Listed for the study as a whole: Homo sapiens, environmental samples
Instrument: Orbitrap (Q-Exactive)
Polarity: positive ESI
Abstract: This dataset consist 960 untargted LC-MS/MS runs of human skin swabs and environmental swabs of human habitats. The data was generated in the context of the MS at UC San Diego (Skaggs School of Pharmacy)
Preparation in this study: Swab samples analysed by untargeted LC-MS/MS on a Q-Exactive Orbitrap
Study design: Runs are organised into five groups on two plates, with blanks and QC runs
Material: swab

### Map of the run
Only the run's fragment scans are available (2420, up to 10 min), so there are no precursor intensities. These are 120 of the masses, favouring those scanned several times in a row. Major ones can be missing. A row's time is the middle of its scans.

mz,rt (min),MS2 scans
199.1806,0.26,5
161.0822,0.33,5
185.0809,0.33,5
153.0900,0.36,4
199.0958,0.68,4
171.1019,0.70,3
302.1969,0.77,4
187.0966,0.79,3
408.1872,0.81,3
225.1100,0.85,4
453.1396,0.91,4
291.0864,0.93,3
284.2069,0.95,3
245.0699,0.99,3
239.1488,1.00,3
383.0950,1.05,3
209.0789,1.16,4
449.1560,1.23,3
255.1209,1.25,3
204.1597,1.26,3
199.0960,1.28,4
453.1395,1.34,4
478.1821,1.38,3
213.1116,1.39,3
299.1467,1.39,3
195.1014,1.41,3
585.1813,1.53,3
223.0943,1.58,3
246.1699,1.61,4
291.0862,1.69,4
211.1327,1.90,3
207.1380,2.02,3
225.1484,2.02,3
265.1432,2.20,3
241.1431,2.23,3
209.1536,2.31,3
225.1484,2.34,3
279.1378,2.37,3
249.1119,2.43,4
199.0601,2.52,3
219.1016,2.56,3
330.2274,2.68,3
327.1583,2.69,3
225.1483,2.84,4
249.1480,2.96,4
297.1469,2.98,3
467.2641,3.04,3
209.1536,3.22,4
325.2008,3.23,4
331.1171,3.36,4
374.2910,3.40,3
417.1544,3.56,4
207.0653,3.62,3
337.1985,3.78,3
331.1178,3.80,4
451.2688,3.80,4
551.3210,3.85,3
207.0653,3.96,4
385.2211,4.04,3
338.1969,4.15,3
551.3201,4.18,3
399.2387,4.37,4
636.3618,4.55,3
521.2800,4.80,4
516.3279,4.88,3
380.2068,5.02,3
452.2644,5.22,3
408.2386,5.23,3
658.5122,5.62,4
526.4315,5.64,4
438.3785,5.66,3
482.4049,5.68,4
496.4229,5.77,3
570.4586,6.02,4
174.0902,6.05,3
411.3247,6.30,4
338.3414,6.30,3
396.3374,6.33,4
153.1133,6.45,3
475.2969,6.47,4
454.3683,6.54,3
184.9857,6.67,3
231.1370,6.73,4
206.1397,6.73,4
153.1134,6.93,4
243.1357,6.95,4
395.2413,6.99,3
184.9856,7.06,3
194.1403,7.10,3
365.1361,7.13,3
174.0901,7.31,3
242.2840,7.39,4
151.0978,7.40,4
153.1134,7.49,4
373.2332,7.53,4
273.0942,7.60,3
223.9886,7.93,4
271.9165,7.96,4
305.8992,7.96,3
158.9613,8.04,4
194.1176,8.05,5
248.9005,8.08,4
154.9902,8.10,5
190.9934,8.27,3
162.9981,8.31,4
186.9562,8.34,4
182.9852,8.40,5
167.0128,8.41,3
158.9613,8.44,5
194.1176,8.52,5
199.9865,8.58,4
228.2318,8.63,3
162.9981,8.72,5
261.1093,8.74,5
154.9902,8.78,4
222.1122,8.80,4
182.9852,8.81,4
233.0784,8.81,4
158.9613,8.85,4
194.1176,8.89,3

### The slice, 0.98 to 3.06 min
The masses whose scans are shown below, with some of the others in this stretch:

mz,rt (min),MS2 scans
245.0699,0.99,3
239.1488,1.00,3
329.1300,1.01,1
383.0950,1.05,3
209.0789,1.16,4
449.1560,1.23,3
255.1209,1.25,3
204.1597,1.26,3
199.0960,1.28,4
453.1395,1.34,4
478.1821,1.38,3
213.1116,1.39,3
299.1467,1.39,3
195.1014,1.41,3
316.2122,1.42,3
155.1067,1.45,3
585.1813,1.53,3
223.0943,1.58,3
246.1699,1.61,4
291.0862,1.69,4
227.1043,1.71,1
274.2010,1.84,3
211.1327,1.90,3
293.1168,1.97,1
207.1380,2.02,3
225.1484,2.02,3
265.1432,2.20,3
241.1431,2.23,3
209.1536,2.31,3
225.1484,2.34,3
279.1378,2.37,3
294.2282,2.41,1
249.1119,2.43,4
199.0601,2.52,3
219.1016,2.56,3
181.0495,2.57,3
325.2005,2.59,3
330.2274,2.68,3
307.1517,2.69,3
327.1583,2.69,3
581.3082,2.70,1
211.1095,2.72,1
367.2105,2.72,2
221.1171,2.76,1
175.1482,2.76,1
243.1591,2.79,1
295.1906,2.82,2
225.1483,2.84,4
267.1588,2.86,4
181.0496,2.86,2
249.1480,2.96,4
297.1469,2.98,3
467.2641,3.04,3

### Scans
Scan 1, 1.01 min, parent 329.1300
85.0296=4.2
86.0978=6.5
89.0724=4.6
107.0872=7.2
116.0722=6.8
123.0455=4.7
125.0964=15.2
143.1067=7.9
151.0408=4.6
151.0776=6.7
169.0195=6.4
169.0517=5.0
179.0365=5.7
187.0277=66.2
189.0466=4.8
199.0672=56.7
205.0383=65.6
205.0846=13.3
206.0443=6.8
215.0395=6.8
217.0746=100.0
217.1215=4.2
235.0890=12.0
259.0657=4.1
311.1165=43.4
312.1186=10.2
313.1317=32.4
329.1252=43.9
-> Fragments with one fitting formula: 143.1067 C8H15O2+.

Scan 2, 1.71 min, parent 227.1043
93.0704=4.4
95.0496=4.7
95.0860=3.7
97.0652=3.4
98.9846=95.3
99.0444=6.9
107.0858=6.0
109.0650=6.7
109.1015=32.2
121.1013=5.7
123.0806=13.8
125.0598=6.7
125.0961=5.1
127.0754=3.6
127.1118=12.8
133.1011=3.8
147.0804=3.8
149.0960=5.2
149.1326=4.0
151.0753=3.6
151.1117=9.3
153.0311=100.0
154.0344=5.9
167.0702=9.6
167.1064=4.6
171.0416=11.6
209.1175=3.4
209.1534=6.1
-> Losses from the precursor: C4H8 to 171.0416. Ranked ion formulas (unconfirmed): C8H20O5P+ 0.86; C13H16NaO2+ 0.09. The first would be C8H19O5P as [M+H]+. Assuming C8H20O5P+: fragments: 171.0416 C4H12O5P+, 153.0311 C4H10O4P+, 127.1118 C8H15O+, 125.0598 C7H9O2+, 109.1015 C8H13+, 109.0650 C7H9O+, 107.0858 C8H11+, 99.0444 C5H7O2+, 98.9846 H4O4P+, 95.0496 C6H7O+, 93.0704 C7H9+.

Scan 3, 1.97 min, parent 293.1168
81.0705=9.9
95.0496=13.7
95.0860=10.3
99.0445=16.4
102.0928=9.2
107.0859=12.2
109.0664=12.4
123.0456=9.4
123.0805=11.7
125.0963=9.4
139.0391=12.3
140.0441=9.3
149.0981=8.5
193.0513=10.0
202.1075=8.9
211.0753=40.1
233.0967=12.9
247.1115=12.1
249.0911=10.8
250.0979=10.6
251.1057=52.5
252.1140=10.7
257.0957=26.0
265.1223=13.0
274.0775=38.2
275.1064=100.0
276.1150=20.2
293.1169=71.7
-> Likely formula C19H16O3 ([M+H]+, ion C19H17O3+). Confidence 0.96.
Peak formulas, by exact mass: 81.0705: C6H9+ | 95.0496: C6H7O+ | 95.0860: C7H11+ | 99.0445: C5H7O2+ | 107.0859: C8H11+ | 139.0391: C7H7O3+ | 211.0753: C14H11O2+ | 233.0967: C17H13O+ | 247.1115: C18H15O+ | 249.0911: C17H13O2+ | 250.0979: C17H14O2+• | 251.1057: C17H15O2+ | 252.1140: C17H16O2+• | 257.0957: C19H13O+ | 265.1223: C18H17O2+ | 275.1064: C19H15O2+ | 276.1150: C19H16O2+• | 293.1169: C19H17O3+ precursor

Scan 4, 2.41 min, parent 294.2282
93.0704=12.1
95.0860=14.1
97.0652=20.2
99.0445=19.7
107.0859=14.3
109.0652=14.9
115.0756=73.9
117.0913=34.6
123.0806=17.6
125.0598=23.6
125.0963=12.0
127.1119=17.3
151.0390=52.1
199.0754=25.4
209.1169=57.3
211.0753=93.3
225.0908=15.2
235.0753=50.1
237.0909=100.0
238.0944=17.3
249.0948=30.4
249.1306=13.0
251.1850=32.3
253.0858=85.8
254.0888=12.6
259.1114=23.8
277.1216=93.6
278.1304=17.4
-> Fragments with one fitting formula: 117.0913 C6H13O2+, 93.0704 C7H9+.

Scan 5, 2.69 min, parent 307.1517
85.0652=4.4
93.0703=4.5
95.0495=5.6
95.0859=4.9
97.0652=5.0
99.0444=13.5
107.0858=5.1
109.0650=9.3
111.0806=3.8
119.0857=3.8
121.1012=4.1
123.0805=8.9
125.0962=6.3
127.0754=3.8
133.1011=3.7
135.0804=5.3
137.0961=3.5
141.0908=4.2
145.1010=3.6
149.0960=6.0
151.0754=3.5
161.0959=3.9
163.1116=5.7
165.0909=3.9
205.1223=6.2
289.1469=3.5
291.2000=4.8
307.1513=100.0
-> Likely formula C15H24O5 ([M+Na]+, ion C15H24NaO5+). Confidence 0.88.
Peak formulas, by exact mass: 85.0652: C5H9O+ | 93.0703: C7H9+ | 95.0495: C6H7O+ | 95.0859: C7H11+ | 97.0652: C6H9O+ | 99.0444: C5H7O2+ | 107.0858: C8H11+ | 109.0650: C7H9O+ | 111.0806: C7H11O+ | 119.0857: C9H11+ | 127.0754: C7H11O2+ | 137.0961: C9H13O+ | 141.0908: C8H13O2+ | 145.1010: C11H13+ | 151.0754: C9H11O2+ | 161.0959: C11H13O+ | 163.1116: C11H15O+ | 165.0909: C10H13O2+ | 205.1223: C13H17O2+ | 307.1513: C15H24NaO5+ precursor

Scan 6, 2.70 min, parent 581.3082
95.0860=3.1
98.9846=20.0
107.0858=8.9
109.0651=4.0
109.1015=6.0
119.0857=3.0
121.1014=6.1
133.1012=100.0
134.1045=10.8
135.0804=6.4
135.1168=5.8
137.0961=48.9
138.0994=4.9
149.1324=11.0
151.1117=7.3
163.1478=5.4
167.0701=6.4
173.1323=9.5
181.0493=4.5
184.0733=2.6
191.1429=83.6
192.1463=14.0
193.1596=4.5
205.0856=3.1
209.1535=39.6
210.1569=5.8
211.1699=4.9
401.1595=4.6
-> Fragments with one fitting formula: 173.1323 C13H17+, 163.1478 C12H19+, 151.1117 C10H15O+, 149.1324 C11H17+, 137.0961 C9H13O+, 135.1168 C10H15+, 109.1015 C8H13+, 107.0858 C8H11+. Ranked ion formulas (unconfirmed): C29H45N2O10+ 0.12.

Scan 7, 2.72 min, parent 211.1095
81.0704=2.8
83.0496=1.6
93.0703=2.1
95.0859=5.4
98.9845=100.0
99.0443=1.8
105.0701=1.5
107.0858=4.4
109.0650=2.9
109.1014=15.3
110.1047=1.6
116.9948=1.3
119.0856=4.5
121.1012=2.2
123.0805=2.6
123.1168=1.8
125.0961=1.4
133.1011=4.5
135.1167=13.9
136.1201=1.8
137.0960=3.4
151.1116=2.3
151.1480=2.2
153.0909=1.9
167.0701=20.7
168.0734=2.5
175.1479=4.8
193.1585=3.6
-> Likely formula C8H19O4P ([M+H]+, ion C8H20O4P+). Confidence 0.78.
Peak formulas, by exact mass: 95.0859: C7H11+ | 98.9845: H4O4P+ | 107.0858: C8H11+ | 109.1014: C8H13+

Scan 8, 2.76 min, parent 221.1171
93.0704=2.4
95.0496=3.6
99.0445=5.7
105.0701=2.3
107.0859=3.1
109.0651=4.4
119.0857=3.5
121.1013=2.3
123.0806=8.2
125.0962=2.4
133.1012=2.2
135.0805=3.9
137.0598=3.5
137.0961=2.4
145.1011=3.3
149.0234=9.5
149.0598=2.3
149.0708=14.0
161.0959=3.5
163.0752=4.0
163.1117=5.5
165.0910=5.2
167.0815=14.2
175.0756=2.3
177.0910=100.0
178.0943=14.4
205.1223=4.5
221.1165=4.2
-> Likely formula C13H16O3 ([M+H]+, ion C13H17O3+). Confidence 0.80.
Peak formulas, by exact mass: 99.0445: C5H7O2+ | 109.0651: C7H9O+ | 149.0234: C8H5O3+ | 163.1117: C11H15O+ | 165.0910: C10H13O2+ | 177.0910: C11H13O2+ | 221.1165: C13H17O3+ precursor

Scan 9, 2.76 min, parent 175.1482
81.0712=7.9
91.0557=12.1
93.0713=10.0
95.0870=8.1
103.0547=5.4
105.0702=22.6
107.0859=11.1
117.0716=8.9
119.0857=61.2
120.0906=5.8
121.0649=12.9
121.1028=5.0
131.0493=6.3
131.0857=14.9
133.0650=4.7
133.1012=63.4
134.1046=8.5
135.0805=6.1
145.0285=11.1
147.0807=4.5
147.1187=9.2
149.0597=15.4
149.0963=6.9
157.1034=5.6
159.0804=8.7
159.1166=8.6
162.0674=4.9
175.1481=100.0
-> The ion is C13H19+. This scan alone may not settle the call. Confidence 0.97.
Peak formulas, by exact mass: 103.0547: C8H7+ | 105.0702: C8H9+ | 107.0859: C8H11+ | 119.0857: C9H11+ | 131.0857: C10H11+ | 159.1166: C12H15+ | 175.1481: C13H19+ precursor

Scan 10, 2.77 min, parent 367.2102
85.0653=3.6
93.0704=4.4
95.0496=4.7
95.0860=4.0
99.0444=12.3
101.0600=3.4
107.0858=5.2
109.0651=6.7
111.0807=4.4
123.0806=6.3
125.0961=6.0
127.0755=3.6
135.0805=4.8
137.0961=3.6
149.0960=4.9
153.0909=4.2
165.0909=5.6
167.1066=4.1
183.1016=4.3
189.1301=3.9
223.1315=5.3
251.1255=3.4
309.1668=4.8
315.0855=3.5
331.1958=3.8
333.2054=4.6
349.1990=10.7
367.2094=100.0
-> Ion formula probably C18H32NaO6+. Confidence 0.77.
Peak formulas, by exact mass: 85.0653: C5H9O+ | 93.0704: C7H9+ | 95.0496: C6H7O+ | 95.0860: C7H11+ | 99.0444: C5H7O2+ | 101.0600: C5H9O2+ | 107.0858: C8H11+ | 109.0651: C7H9O+ | 111.0807: C7H11O+ | 127.0755: C7H11O2+ | 137.0961: C9H13O+ | 153.0909: C9H13O2+ | 165.0909: C10H13O2+ | 167.1066: C10H15O2+ | 183.1016: C10H15O3+ | 223.1315: C11H20NaO3+ | 251.1255: C12H20NaO4+ | 309.1668: C15H26NaO5+ | 349.1990: C18H30NaO5+ | 367.2094: C18H32NaO6+ precursor

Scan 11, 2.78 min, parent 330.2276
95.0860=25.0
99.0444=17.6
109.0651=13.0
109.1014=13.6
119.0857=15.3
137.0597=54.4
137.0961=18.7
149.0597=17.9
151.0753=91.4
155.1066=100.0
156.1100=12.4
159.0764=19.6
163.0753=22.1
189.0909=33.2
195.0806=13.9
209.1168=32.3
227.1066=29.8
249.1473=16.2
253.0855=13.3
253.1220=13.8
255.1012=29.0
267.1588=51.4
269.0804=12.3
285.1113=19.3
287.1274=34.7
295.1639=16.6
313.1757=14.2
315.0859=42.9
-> Likely formula C17H28O5 ([M+NH4]+, ion C17H32NO5+). This scan alone may not settle the call. Confidence 0.72.
Peak formulas, by exact mass: 95.0860: C7H11+ | 99.0444: C5H7O2+ | 109.0651: C7H9O+ | 109.1014: C8H13+ | 119.0857: C9H11+ | 137.0597: C8H9O2+ | 137.0961: C9H13O+ | 149.0597: C9H9O2+ | 151.0753: C9H11O2+ | 155.1066: C9H15O2+ | 163.0753: C10H11O2+ | 267.1588: C15H23O4+

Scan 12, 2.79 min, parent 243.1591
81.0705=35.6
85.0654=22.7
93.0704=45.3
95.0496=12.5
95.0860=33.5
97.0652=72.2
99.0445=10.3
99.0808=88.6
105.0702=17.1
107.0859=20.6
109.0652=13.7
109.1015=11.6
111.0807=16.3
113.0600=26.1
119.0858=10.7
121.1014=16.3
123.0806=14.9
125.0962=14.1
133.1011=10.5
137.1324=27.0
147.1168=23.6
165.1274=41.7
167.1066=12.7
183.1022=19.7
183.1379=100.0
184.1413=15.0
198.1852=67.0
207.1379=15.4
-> Losses from the precursor: 2 H2O to 207.1379, C2H4O2 to 183.1379. Fragments with one fitting formula: 165.1274 C11H17O+, 137.1324 C10H17+, 113.0600 C6H9O2+, 111.0807 C7H11O+, 109.1015 C8H13+, 109.0652 C7H9O+, 107.0859 C8H11+, 99.0808 C6H11O+, 99.0445 C5H7O2+, 97.0652 C6H9O+, 95.0860 C7H11+, 95.0496 C6H7O+, 93.0704 C7H9+, 85.0654 C5H9O+, 81.0705 C6H9+.

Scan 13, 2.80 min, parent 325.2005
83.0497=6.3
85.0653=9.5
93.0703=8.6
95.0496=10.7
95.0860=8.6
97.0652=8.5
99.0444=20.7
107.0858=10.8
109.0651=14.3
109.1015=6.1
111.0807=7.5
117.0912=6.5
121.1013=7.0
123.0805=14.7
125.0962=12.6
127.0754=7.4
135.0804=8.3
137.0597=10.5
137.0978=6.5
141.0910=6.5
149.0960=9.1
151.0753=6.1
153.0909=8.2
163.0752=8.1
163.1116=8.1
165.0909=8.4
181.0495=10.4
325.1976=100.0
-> Ranked ion formulas (unconfirmed): C18H29O5+ 0.84. Assuming C18H29O5+: fragments: 181.0495 C9H9O4+, 165.0909 C10H13O2+, 163.1116 C11H15O+, 163.0752 C10H11O2+, 153.0909 C9H13O2+, 151.0753 C9H11O2+, 141.0910 C8H13O2+, 137.0597 C8H9O2+, 127.0754 C7H11O2+, 117.0912 C6H13O2+, 111.0807 C7H11O+, 109.1015 C8H13+, 109.0651 C7H9O+, 107.0858 C8H11+, 99.0444 C5H7O2+, 97.0652 C6H9O+, 95.0860 C7H11+, 95.0496 C6H7O+, 93.0703 C7H9+, 85.0653 C5H9O+, 83.0497 C5H7O+.

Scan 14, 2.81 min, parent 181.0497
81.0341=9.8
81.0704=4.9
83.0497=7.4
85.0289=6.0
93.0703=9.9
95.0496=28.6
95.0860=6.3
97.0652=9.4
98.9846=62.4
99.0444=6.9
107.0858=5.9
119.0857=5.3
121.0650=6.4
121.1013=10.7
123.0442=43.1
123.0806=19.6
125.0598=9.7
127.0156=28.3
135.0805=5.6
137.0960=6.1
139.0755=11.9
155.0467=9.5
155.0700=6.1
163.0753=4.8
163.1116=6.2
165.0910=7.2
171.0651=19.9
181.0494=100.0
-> The ion is C9H9O4+.

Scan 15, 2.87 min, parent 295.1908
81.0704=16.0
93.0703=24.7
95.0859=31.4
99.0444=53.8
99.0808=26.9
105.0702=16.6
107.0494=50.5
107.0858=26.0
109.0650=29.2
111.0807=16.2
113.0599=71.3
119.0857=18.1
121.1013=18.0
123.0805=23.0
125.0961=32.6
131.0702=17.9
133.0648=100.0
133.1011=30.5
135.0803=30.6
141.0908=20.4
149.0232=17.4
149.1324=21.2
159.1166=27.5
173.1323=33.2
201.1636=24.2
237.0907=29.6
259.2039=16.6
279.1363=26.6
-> Likely formula C17H26O4 ([M+H]+, ion C17H27O4+). Confidence 0.94.
Peak formulas, by exact mass: 81.0704: C6H9+ | 93.0703: C7H9+ | 95.0859: C7H11+ | 99.0444: C5H7O2+ | 99.0808: C6H11O+ | 105.0702: C8H9+ | 107.0494: C7H7O+ | 107.0858: C8H11+ | 109.0650: C7H9O+ | 111.0807: C7H11O+ | 113.0599: C6H9O2+ | 119.0857: C9H11+ | 131.0702: C6H11O3+ | 133.0648: C9H9O+ | 141.0908: C8H13O2+ | 149.0232: C8H5O3+ | 149.1324: C11H17+ | 159.1166: C12H15+ | 173.1323: C13H17+ | 201.1636: C15H21+

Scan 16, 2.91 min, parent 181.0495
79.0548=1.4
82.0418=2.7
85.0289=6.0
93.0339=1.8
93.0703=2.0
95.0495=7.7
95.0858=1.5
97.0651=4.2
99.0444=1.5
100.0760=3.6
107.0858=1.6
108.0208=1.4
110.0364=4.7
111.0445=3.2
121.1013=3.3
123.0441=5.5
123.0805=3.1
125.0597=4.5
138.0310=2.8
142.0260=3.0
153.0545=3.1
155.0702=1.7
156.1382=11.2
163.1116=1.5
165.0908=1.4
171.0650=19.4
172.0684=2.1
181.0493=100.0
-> The ion is C9H9O4+. May be an in-source fragment. Confidence 1.00.
Peak formulas, by exact mass: 79.0548: C6H7+ | 85.0289: C4H5O2+ | 93.0339: C6H5O+ | 93.0703: C7H9+ | 95.0495: C6H7O+ | 97.0651: C6H9O+ | 99.0444: C5H7O2+ | 110.0364: C6H6O2+• | 111.0445: C6H7O2+ | 123.0441: C7H7O2+ | 125.0597: C7H9O2+ | 138.0310: C7H6O3+• | 142.0260: C6H6O4+• | 153.0545: C8H9O3+ | 181.0493: C9H9O4+ precursor

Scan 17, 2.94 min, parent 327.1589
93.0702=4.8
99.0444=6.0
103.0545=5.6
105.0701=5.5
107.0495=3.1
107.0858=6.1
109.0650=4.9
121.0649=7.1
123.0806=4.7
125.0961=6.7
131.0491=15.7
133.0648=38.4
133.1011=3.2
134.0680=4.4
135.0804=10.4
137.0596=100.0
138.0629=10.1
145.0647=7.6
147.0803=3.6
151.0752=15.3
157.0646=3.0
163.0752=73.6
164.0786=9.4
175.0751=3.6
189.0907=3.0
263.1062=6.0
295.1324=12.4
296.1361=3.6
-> The ion is C20H23O4+. Confidence 1.00.
Peak formulas, by exact mass: 93.0702: C7H9+ | 99.0444: C5H7O2+ | 103.0545: C8H7+ | 105.0701: C8H9+ | 107.0858: C8H11+ | 109.0650: C7H9O+ | 121.0649: C8H9O+ | 131.0491: C9H7O+ | 133.0648: C9H9O+ | 137.0596: C8H9O2+ | 145.0647: C10H9O+ | 151.0752: C9H11O2+ | 163.0752: C10H11O2+ | 263.1062: C18H15O2+ | 295.1324: C19H19O3+

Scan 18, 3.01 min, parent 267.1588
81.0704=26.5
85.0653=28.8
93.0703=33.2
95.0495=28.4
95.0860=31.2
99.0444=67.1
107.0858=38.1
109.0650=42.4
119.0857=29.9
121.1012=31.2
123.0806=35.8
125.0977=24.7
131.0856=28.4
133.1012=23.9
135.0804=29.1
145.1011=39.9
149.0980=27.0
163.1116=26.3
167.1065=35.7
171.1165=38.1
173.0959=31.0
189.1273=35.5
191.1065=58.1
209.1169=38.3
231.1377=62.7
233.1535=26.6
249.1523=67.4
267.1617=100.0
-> Losses from the precursor: 2 H2O to 231.1377. Fragments with one fitting formula: 145.1011 C11H13+, 131.0856 C10H11+, 119.0857 C9H11+, 109.0650 C7H9O+, 107.0858 C8H11+, 99.0444 C5H7O2+, 95.0860 C7H11+, 95.0495 C6H7O+, 93.0703 C7H9+, 85.0653 C5H9O+, 81.0704 C6H9+.

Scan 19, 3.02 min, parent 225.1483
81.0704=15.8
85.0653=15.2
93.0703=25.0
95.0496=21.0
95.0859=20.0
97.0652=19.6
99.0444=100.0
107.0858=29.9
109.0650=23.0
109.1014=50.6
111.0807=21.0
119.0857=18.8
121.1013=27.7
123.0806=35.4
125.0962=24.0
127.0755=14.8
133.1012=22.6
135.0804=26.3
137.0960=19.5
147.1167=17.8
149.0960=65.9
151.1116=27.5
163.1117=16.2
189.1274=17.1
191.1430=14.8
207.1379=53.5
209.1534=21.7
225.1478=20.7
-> The ion is C13H21O3+. Confidence 1.00.
Peak formulas, by exact mass: 81.0704: C6H9+ | 85.0653: C5H9O+ | 93.0703: C7H9+ | 95.0496: C6H7O+ | 95.0859: C7H11+ | 97.0652: C6H9O+ | 99.0444: C5H7O2+ | 107.0858: C8H11+ | 109.0650: C7H9O+ | 109.1014: C8H13+ | 111.0807: C7H11O+ | 119.0857: C9H11+ | 127.0755: C7H11O2+ | 137.0960: C9H13O+ | 147.1167: C11H15+ | 151.1116: C10H15O+ | 163.1117: C11H15O+ | 189.1274: C13H17O+ | 207.1379: C13H19O2+ | 225.1478: C13H21O3+ precursor

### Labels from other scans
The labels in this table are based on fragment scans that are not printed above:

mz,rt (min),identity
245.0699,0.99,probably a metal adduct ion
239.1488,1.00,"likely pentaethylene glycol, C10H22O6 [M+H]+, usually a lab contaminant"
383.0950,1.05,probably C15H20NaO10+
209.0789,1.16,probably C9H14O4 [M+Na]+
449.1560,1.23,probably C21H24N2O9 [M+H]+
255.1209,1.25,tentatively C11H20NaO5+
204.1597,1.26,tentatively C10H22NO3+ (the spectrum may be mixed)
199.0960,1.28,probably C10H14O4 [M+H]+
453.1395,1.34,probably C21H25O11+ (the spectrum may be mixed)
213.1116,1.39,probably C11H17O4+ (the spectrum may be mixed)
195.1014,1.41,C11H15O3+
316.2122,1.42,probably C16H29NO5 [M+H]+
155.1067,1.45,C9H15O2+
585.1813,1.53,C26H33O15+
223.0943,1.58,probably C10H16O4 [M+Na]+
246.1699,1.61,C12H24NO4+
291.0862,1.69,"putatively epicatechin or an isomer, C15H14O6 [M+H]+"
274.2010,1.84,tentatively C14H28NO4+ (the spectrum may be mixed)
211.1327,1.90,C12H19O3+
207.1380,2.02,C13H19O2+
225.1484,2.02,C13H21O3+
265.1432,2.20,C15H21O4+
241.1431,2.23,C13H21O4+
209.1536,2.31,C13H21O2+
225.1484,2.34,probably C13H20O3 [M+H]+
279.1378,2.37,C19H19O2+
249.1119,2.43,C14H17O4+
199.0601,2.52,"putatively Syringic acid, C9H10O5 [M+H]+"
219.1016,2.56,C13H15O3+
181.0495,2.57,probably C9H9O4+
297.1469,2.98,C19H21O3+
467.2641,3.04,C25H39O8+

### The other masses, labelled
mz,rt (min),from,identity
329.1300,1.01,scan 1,not assigned
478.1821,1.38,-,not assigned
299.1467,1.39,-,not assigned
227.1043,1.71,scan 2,not assigned
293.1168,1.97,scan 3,probably C19H16O3 [M+H]+
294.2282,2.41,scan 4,not assigned
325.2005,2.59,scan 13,not assigned
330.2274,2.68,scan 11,probably C17H28O5 [M+NH4]+
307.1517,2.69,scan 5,probably C15H24O5 [M+Na]+
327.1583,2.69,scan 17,C20H23O4+
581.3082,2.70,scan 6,not assigned
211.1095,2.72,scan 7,probably C8H19O4P [M+H]+
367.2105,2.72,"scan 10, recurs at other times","tentatively C18H32NaO6+ (perhaps background, or a peak's tail)"
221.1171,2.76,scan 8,probably C13H16O3 [M+H]+
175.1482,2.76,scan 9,probably C13H19+
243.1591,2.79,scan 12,not assigned
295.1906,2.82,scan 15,probably C17H26O4 [M+H]+
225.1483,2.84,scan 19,C13H21O3+
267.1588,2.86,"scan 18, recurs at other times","not assigned (perhaps background, or a peak's tail)"
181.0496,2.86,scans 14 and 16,probably C9H9O4+
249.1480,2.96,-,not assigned